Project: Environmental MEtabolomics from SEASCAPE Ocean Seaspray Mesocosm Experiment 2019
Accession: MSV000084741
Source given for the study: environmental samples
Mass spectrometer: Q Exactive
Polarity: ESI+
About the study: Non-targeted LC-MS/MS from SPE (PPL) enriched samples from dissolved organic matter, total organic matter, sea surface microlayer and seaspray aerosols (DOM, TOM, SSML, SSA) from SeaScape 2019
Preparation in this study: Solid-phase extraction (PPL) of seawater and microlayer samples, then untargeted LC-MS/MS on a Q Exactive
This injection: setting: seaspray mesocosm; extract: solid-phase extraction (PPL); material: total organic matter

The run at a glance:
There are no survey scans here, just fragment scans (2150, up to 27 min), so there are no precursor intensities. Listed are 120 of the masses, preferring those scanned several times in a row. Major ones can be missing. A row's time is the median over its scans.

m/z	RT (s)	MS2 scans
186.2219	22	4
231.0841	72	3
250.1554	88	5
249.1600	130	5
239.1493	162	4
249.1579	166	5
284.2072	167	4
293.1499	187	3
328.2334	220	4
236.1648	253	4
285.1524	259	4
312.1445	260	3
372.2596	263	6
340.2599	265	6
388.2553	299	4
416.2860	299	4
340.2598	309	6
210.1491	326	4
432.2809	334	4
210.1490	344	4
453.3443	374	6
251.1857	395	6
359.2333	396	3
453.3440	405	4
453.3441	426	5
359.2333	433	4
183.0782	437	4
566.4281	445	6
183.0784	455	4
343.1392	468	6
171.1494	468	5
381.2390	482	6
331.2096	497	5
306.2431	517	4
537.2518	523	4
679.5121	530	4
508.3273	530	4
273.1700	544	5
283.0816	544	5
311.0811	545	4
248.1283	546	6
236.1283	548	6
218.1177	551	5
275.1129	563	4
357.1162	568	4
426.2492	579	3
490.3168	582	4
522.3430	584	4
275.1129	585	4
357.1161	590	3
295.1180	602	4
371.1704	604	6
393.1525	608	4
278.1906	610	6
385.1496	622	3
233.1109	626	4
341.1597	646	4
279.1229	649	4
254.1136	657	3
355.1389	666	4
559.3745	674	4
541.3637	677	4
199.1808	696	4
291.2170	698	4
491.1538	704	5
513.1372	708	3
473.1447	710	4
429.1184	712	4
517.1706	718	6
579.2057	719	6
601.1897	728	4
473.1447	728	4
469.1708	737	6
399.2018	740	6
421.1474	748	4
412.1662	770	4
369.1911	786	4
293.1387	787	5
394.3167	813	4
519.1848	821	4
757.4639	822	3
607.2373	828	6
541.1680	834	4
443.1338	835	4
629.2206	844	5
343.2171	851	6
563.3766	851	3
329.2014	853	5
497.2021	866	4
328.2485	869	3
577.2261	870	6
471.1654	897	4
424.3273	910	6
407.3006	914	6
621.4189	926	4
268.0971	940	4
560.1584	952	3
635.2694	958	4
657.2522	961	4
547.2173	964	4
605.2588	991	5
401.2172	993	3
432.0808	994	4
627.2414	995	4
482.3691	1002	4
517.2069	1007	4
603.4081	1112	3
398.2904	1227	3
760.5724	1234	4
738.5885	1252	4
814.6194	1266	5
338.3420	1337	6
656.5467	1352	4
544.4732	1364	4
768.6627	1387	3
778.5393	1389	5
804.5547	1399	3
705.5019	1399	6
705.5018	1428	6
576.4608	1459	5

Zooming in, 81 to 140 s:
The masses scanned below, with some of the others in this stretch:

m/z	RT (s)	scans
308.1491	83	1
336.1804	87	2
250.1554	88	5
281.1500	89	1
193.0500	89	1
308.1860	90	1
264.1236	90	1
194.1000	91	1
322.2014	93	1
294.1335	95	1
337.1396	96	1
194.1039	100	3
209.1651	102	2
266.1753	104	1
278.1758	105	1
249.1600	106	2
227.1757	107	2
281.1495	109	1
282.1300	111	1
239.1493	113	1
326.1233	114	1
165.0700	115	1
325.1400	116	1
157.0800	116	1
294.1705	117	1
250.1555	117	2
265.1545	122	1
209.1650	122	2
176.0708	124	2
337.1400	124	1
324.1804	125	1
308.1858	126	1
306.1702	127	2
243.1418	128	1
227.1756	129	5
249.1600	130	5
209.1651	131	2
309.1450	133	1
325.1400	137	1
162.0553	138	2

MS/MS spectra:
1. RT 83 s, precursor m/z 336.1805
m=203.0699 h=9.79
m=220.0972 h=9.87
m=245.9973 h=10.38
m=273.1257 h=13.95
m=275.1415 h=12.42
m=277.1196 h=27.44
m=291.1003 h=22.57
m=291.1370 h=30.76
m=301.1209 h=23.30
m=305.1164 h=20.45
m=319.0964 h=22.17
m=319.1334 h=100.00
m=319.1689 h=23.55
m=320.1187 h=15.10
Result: Tentative composition C18H26NO5+. The call may need more than this one scan. Some main peaks are unassigned, so the spectrum may be mixed.

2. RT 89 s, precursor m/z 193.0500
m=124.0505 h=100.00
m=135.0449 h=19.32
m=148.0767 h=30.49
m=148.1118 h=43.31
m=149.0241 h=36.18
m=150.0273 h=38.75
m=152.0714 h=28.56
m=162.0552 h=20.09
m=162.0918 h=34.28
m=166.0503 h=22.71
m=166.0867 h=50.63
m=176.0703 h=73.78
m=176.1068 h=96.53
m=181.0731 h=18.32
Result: By mass alone: 124.0505 C5H6N3O+.

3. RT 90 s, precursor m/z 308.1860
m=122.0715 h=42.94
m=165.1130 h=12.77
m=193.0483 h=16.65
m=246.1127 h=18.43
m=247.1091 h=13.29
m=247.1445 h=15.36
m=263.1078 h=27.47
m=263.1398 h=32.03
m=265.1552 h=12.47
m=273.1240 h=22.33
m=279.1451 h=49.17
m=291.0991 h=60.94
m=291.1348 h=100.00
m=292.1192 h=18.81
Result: Reads as metal adduct ion. A better scan would help confirm this.

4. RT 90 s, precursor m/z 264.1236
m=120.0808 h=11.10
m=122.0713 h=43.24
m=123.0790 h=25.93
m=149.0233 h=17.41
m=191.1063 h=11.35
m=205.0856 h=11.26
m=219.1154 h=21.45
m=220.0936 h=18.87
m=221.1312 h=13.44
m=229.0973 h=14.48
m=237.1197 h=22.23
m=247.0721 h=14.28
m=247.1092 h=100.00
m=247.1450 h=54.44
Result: Ion formula C14H18NO4+; adduct and structure open. A better scan would help confirm this. Some main peaks are unassigned, so the spectrum may be mixed.

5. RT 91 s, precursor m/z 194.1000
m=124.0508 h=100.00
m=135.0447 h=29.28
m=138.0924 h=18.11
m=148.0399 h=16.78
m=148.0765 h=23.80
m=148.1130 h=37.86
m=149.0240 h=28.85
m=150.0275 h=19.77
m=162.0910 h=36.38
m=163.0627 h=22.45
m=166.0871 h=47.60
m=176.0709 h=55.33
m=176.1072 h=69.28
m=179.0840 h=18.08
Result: No annotation.

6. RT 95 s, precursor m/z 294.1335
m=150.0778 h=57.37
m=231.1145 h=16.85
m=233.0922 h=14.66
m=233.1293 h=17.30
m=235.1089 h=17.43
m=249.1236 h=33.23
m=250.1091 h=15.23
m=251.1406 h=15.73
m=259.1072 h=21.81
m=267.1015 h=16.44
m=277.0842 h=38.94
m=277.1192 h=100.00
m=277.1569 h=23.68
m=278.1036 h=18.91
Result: By mass alone: 150.0778 C6H8N5+.

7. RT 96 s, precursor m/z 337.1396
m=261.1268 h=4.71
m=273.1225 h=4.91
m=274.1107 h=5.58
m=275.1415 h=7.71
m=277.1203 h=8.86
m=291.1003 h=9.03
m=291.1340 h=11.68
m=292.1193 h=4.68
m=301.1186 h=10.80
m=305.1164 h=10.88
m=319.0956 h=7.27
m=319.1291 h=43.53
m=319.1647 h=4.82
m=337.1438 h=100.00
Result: Losses from the precursor: H2O to 319.1291, 2 H2O to 301.1186, CH2O2 to 291.1340, CH2O2 + H2O to 273.1225. Candidate ion formulas, none certain: C16H21N2O6+ 0.93. Top candidate: [M+H]+ of C16H20N2O6. If C16H21N2O6+: fragment formulas: 319.1291 C16H19N2O5+, 301.1186 C16H17N2O4+, 291.1340 C15H19N2O4+, 273.1225 C15H17N2O3+.

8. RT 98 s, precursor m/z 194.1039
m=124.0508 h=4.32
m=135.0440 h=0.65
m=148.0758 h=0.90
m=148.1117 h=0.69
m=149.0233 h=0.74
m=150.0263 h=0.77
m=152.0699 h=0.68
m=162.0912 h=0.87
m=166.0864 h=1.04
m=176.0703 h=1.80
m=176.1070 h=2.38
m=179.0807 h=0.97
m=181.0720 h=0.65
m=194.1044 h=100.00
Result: Tentative composition C8H12N5O+.

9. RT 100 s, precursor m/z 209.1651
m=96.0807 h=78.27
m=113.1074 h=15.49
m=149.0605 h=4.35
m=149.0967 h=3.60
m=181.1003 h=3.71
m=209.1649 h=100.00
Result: Ion formula C12H21N2O+; adduct and structure open.
Peaks:
- 209.1649 C12H21N2O+ (precursor)
- 149.0967 C10H13O+ (C2H8N2 lost)
- 113.1074 C6H13N2+ (C6H8O lost)
- 96.0807 C6H10N+
Possible structures for C12H20N2O [M+H]+ (probability):
- 1-(3,4,5,6-tetrahydro-2H-azepin-7-yl)azepan-2-one, O=C1CCCCCN1C1=NCCCCC1, p=0.12
- other, p=0.88

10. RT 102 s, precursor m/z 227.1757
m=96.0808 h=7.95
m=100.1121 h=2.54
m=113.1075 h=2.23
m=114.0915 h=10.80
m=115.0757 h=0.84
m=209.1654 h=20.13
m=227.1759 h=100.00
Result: Ion formula C12H23N2O2+; adduct and structure open.
Peaks:
- 227.1759 C12H23N2O2+ (precursor)
- 209.1654 C12H21N2O+ (H2O lost)
- 115.0757 C6H11O2+
- 114.0915 C6H12NO+
- 113.1075 C6H13N2+
- 100.1121 C6H14N+
- 96.0808 C6H10N+

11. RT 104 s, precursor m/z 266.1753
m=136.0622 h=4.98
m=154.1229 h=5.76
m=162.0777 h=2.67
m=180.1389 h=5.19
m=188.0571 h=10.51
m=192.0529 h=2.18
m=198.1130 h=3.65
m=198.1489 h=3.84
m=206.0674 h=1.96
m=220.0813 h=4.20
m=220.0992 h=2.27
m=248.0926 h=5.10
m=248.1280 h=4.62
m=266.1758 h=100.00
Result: Ion formula C15H24NO3+; adduct and structure open. A better scan would help confirm this.

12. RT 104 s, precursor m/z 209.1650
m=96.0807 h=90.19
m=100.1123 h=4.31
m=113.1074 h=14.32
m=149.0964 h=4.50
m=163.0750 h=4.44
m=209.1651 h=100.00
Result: Ion formula C12H21N2O+; adduct and structure open.
Peaks:
- 209.1651 C12H21N2O+ (precursor)
- 149.0964 C10H13O+ (C2H8N2 lost)
- 113.1074 C6H13N2+ (C6H8O lost)
- 100.1123 C6H14N+
- 96.0807 C6H10N+
Possible structures for C12H20N2O [M+H]+ (probability):
- 1-(3,4,5,6-tetrahydro-2H-azepin-7-yl)azepan-2-one, O=C1CCCCCN1C1=NCCCCC1, p=0.12
- other, p=0.88

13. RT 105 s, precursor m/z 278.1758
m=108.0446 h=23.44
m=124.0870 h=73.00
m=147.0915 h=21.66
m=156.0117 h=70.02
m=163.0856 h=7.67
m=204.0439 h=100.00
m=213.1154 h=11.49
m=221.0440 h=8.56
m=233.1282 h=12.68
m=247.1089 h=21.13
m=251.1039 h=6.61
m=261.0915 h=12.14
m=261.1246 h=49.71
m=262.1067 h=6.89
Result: Tentative composition C16H24NO3+. Some main peaks are unassigned, so the spectrum may be mixed.

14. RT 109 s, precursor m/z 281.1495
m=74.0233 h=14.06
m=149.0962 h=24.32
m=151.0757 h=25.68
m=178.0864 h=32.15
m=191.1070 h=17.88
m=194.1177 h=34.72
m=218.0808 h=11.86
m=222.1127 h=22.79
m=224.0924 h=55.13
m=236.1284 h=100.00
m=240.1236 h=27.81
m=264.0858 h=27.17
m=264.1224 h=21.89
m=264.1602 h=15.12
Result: Tentative composition C14H21N2O4+. Another ion of the same compound would help confirm this.
Peaks:
- 264.1224 C14H18NO4+ (NH3 lost)
- 240.1236 C12H18NO4+ (C2H3N lost)
- 236.1284 C13H18NO3+ (CH3NO lost)
- 224.0924 C11H14NO4+ (C3H7N lost)
- 222.1127 C12H16NO3+ (C2H5NO lost)
- 218.0808 C12H12NO3+
- 194.1177 C11H16NO2+ (C3H5NO2 lost)
- 191.1070 C12H15O2+ (C2H6N2O2 lost)
- 178.0864 C10H12NO2+
- 151.0757 C9H11O2+
- 149.0962 C10H13O+
- 74.0233 C2H4NO2+

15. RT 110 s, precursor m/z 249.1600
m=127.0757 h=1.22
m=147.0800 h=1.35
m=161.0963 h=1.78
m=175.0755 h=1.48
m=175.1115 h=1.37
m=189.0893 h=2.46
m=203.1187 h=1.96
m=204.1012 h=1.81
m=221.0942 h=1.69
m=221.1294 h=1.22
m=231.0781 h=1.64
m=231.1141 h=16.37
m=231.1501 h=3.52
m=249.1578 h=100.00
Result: Losses from the precursor: H2O to 231.1501, C2H7N to 204.1012, C2H6O to 203.1187. By mass alone: 127.0757 C7H11O2+.

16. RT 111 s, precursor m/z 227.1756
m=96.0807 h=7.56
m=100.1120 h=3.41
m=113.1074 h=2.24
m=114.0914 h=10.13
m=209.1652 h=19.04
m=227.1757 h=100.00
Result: Ion formula C12H23N2O2+; adduct and structure open.
Peaks:
- 227.1757 C12H23N2O2+ (precursor)
- 209.1652 C12H21N2O+ (H2O lost)
- 114.0914 C6H12NO+
- 113.1074 C6H13N2+
- 100.1120 C6H14N+
- 96.0807 C6H10N+

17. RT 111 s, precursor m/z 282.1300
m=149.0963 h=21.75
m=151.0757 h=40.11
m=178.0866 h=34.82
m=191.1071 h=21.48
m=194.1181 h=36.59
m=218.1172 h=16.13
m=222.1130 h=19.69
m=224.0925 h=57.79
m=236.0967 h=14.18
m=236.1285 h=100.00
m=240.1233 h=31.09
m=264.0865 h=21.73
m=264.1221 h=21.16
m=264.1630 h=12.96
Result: No confident match or formula.

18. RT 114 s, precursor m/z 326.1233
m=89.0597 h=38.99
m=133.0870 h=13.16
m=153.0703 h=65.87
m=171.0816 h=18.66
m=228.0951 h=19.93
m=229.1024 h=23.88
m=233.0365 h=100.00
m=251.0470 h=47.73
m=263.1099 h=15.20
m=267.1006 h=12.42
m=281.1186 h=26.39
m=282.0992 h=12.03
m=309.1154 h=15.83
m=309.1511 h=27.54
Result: By mass alone: 153.0703 C12H9+, 89.0597 C4H9O2+.

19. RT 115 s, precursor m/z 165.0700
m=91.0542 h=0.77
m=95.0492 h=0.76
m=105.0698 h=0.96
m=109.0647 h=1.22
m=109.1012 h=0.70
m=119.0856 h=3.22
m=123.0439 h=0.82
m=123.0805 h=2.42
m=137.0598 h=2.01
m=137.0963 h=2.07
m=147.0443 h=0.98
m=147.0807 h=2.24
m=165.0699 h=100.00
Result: Unassigned.

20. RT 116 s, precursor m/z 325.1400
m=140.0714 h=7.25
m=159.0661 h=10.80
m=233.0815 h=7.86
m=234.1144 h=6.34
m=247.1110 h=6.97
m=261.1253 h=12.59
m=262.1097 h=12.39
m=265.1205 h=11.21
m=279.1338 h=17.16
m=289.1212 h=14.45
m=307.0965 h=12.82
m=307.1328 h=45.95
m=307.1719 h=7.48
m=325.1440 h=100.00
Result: Losses from the precursor: CH2O2 to 279.1338. By mass alone: 159.0661 C8H7N4+.

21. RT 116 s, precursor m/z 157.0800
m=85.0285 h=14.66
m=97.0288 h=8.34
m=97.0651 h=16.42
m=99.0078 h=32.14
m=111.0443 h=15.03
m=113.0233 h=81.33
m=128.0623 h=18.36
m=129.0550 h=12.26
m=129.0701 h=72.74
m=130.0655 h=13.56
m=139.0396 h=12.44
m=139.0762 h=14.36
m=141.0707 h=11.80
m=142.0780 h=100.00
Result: Unknown.

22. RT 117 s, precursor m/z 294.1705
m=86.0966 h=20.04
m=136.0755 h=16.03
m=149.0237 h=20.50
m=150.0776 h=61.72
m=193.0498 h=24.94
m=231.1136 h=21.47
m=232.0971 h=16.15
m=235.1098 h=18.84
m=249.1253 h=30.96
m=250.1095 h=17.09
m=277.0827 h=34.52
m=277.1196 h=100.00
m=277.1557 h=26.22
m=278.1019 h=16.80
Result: Tentative composition C16H24NO4+. A better scan would help confirm this. Some main peaks are unassigned, so the spectrum may be mixed.

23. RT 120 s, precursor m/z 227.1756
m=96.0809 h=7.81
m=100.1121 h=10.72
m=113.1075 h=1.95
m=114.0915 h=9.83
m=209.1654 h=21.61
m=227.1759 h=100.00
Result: Ion formula C12H23N2O2+; adduct and structure open.
Peaks:
- 227.1759 C12H23N2O2+ (precursor)
- 209.1654 C12H21N2O+ (H2O lost)
- 114.0915 C6H12NO+
- 113.1075 C6H13N2+
- 100.1121 C6H14N+
- 96.0809 C6H10N+

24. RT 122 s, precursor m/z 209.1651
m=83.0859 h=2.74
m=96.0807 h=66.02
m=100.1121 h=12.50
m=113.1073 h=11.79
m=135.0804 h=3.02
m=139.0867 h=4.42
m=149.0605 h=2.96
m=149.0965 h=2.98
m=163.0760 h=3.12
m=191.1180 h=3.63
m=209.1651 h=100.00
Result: Ion formula C12H21N2O+; adduct and structure open.
Peaks:
- 209.1651 C12H21N2O+ (precursor)
- 149.0965 C10H13O+ (C2H8N2 lost)
- 139.0867 C7H11N2O+ (C5H10 lost)
- 135.0804 C9H11O+ (C3H10N2 lost)
- 113.1073 C6H13N2+ (C6H8O lost)
- 100.1121 C6H14N+
- 96.0807 C6H10N+
- 83.0859 C6H11+

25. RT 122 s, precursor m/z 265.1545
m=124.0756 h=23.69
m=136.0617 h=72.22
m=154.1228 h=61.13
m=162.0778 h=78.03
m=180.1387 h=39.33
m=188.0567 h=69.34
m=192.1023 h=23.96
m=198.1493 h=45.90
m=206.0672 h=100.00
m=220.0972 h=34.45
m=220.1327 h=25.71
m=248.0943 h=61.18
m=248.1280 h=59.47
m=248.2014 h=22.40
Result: Losses from the precursor: NH3 to 248.1280, CH3NO to 220.1327, C2H7N to 220.0972. By mass alone: 154.1228 C9H16NO+, 124.0756 C7H10NO+.

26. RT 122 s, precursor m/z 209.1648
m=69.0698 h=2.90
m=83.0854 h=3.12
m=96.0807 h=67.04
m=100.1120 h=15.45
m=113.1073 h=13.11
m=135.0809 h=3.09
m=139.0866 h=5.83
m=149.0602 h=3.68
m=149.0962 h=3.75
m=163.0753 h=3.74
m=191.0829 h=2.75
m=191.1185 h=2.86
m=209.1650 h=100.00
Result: Ion formula C12H21N2O+; adduct and structure open.
Peaks:
- 209.1650 C12H21N2O+ (precursor)
- 149.0962 C10H13O+ (C2H8N2 lost)
- 139.0866 C7H11N2O+ (C5H10 lost)
- 135.0809 C9H11O+ (C3H10N2 lost)
- 113.1073 C6H13N2+ (C6H8O lost)
- 100.1120 C6H14N+
- 96.0807 C6H10N+
- 83.0854 C6H11+
- 69.0698 C5H9+

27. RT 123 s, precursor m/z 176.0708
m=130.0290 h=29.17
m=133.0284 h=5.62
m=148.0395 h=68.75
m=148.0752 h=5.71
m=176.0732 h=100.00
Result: Losses from the precursor: C2H4 to 148.0395, C2H6O to 130.0290. Candidate ion formulas, none certain: C10H10NO2+ 0.94. If C10H10NO2+: assigned ions: 148.0752 C9H10NO+, 148.0395 C8H6NO2+, 133.0284 C8H5O2+.

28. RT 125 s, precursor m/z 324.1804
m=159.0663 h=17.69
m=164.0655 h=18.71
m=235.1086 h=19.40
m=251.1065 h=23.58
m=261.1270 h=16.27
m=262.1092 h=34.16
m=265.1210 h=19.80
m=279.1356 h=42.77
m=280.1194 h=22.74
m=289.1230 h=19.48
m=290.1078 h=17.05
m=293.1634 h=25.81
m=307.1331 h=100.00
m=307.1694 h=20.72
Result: By mass alone: 159.0663 C8H7N4+.

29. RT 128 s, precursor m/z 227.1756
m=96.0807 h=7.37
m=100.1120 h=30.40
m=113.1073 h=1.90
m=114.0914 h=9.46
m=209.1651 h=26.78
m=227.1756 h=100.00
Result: Ion formula C12H23N2O2+; adduct and structure open.
Peaks:
- 227.1756 C12H23N2O2+ (precursor)
- 209.1651 C12H21N2O+ (H2O lost)
- 114.0914 C6H12NO+
- 113.1073 C6H13N2+
- 100.1120 C6H14N+
- 96.0807 C6H10N+

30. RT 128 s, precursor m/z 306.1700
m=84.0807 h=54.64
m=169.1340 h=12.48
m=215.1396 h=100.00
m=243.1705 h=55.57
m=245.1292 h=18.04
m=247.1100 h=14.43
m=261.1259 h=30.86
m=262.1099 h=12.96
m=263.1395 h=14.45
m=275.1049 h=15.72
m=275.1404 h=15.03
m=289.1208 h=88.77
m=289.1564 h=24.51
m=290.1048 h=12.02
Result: Ion formula C17H24NO4+; adduct and structure open. A better scan would help confirm this. Some main peaks are unassigned, so the spectrum may be mixed.

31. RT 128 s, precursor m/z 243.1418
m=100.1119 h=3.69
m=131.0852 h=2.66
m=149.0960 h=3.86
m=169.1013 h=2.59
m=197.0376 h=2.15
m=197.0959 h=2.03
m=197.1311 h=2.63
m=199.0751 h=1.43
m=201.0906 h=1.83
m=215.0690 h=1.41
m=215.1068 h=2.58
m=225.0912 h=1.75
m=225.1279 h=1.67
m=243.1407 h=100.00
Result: Unknown.

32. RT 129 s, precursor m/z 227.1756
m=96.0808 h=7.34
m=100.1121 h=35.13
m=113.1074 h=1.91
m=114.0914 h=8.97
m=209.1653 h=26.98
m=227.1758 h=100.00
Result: Ion formula C12H23N2O2+; adduct and structure open.
Peaks:
- 227.1758 C12H23N2O2+ (precursor)
- 209.1653 C12H21N2O+ (H2O lost)
- 114.0914 C6H12NO+
- 113.1074 C6H13N2+
- 100.1121 C6H14N+
- 96.0808 C6H10N+

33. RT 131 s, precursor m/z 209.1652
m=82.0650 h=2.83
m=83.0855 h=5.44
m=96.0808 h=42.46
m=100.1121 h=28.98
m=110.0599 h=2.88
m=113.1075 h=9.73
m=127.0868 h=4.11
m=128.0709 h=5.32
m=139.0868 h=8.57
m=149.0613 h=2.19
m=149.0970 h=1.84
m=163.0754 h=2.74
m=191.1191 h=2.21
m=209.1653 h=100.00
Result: Ion formula C12H21N2O+; adduct and structure open.
Peaks:
- 209.1653 C12H21N2O+ (precursor)
- 149.0970 C10H13O+ (C2H8N2 lost)
- 139.0868 C7H11N2O+ (C5H10 lost)
- 127.0868 C6H11N2O+ (C6H10 lost)
- 113.1075 C6H13N2+ (C6H8O lost)
- 110.0599 C6H8NO+ (C6H13N lost)
- 100.1121 C6H14N+
- 96.0808 C6H10N+
- 83.0855 C6H11+
- 82.0650 C5H8N+

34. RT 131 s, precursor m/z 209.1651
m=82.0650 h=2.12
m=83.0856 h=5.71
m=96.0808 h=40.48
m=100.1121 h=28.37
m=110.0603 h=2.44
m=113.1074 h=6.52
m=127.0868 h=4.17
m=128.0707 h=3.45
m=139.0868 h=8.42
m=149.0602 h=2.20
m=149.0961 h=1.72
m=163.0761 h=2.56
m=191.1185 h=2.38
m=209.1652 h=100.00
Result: Ion formula C12H21N2O+; adduct and structure open.
Peaks:
- 209.1652 C12H21N2O+ (precursor)
- 149.0961 C10H13O+ (C2H8N2 lost)
- 139.0868 C7H11N2O+ (C5H10 lost)
- 127.0868 C6H11N2O+ (C6H10 lost)
- 113.1074 C6H13N2+ (C6H8O lost)
- 110.0603 C6H8NO+ (C6H13N lost)
- 100.1121 C6H14N+
- 96.0808 C6H10N+
- 83.0856 C6H11+
- 82.0650 C5H8N+

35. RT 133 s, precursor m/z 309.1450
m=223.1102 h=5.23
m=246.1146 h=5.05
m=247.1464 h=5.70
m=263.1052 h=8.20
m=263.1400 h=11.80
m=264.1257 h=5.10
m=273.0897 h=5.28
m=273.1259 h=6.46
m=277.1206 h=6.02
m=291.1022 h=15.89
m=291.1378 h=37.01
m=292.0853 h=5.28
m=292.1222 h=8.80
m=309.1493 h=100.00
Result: Losses from the precursor: CH2O2 to 263.1400.

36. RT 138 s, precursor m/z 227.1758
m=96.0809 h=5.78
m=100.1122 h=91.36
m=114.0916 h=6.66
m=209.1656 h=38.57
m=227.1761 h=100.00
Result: Ion formula C12H23N2O2+; adduct and structure open.
Peaks:
- 227.1761 C12H23N2O2+ (precursor)
- 209.1656 C12H21N2O+ (H2O lost)
- 114.0916 C6H12NO+
- 100.1122 C6H14N+
- 96.0809 C6H10N+

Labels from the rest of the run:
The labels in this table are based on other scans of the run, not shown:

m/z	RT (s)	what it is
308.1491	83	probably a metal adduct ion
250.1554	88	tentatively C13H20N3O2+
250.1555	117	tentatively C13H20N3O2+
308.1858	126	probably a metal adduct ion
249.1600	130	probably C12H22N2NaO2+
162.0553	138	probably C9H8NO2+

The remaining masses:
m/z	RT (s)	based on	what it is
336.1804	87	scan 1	tentatively C18H26NO5+ (the spectrum may be mixed)
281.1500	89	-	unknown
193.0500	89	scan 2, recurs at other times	unknown (perhaps background, or a peak's tail)
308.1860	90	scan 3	probably a metal adduct ion
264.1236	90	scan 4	probably C14H18NO4+ (the spectrum may be mixed)
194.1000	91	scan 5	unknown
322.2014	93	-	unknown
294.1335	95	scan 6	unknown
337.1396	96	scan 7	unknown
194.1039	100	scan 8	tentatively C8H12N5O+
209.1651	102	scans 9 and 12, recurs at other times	C12H21N2O+ (perhaps background, or a peak's tail)
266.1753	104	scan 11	probably C15H24NO3+
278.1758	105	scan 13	tentatively C16H24NO3+ (the spectrum may be mixed)
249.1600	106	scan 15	unknown
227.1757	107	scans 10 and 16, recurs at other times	C12H23N2O2+ (perhaps background, or a peak's tail)
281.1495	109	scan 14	tentatively C14H21N2O4+
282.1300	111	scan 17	unknown
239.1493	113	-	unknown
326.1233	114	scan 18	unknown
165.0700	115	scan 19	unknown
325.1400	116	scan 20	unknown
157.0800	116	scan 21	unknown
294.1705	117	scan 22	tentatively C16H24NO4+ (the spectrum may be mixed)
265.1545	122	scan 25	unknown
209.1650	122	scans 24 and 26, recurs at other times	C12H21N2O+ (perhaps background, or a peak's tail)
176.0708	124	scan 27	unknown
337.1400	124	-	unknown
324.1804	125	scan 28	unknown
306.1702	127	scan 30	probably C17H24NO4+ (the spectrum may be mixed)
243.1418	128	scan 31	unknown
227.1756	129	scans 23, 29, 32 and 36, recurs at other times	C12H23N2O2+ (perhaps background, or a peak's tail)
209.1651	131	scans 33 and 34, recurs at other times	C12H21N2O+ (perhaps background, or a peak's tail)
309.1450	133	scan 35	unknown
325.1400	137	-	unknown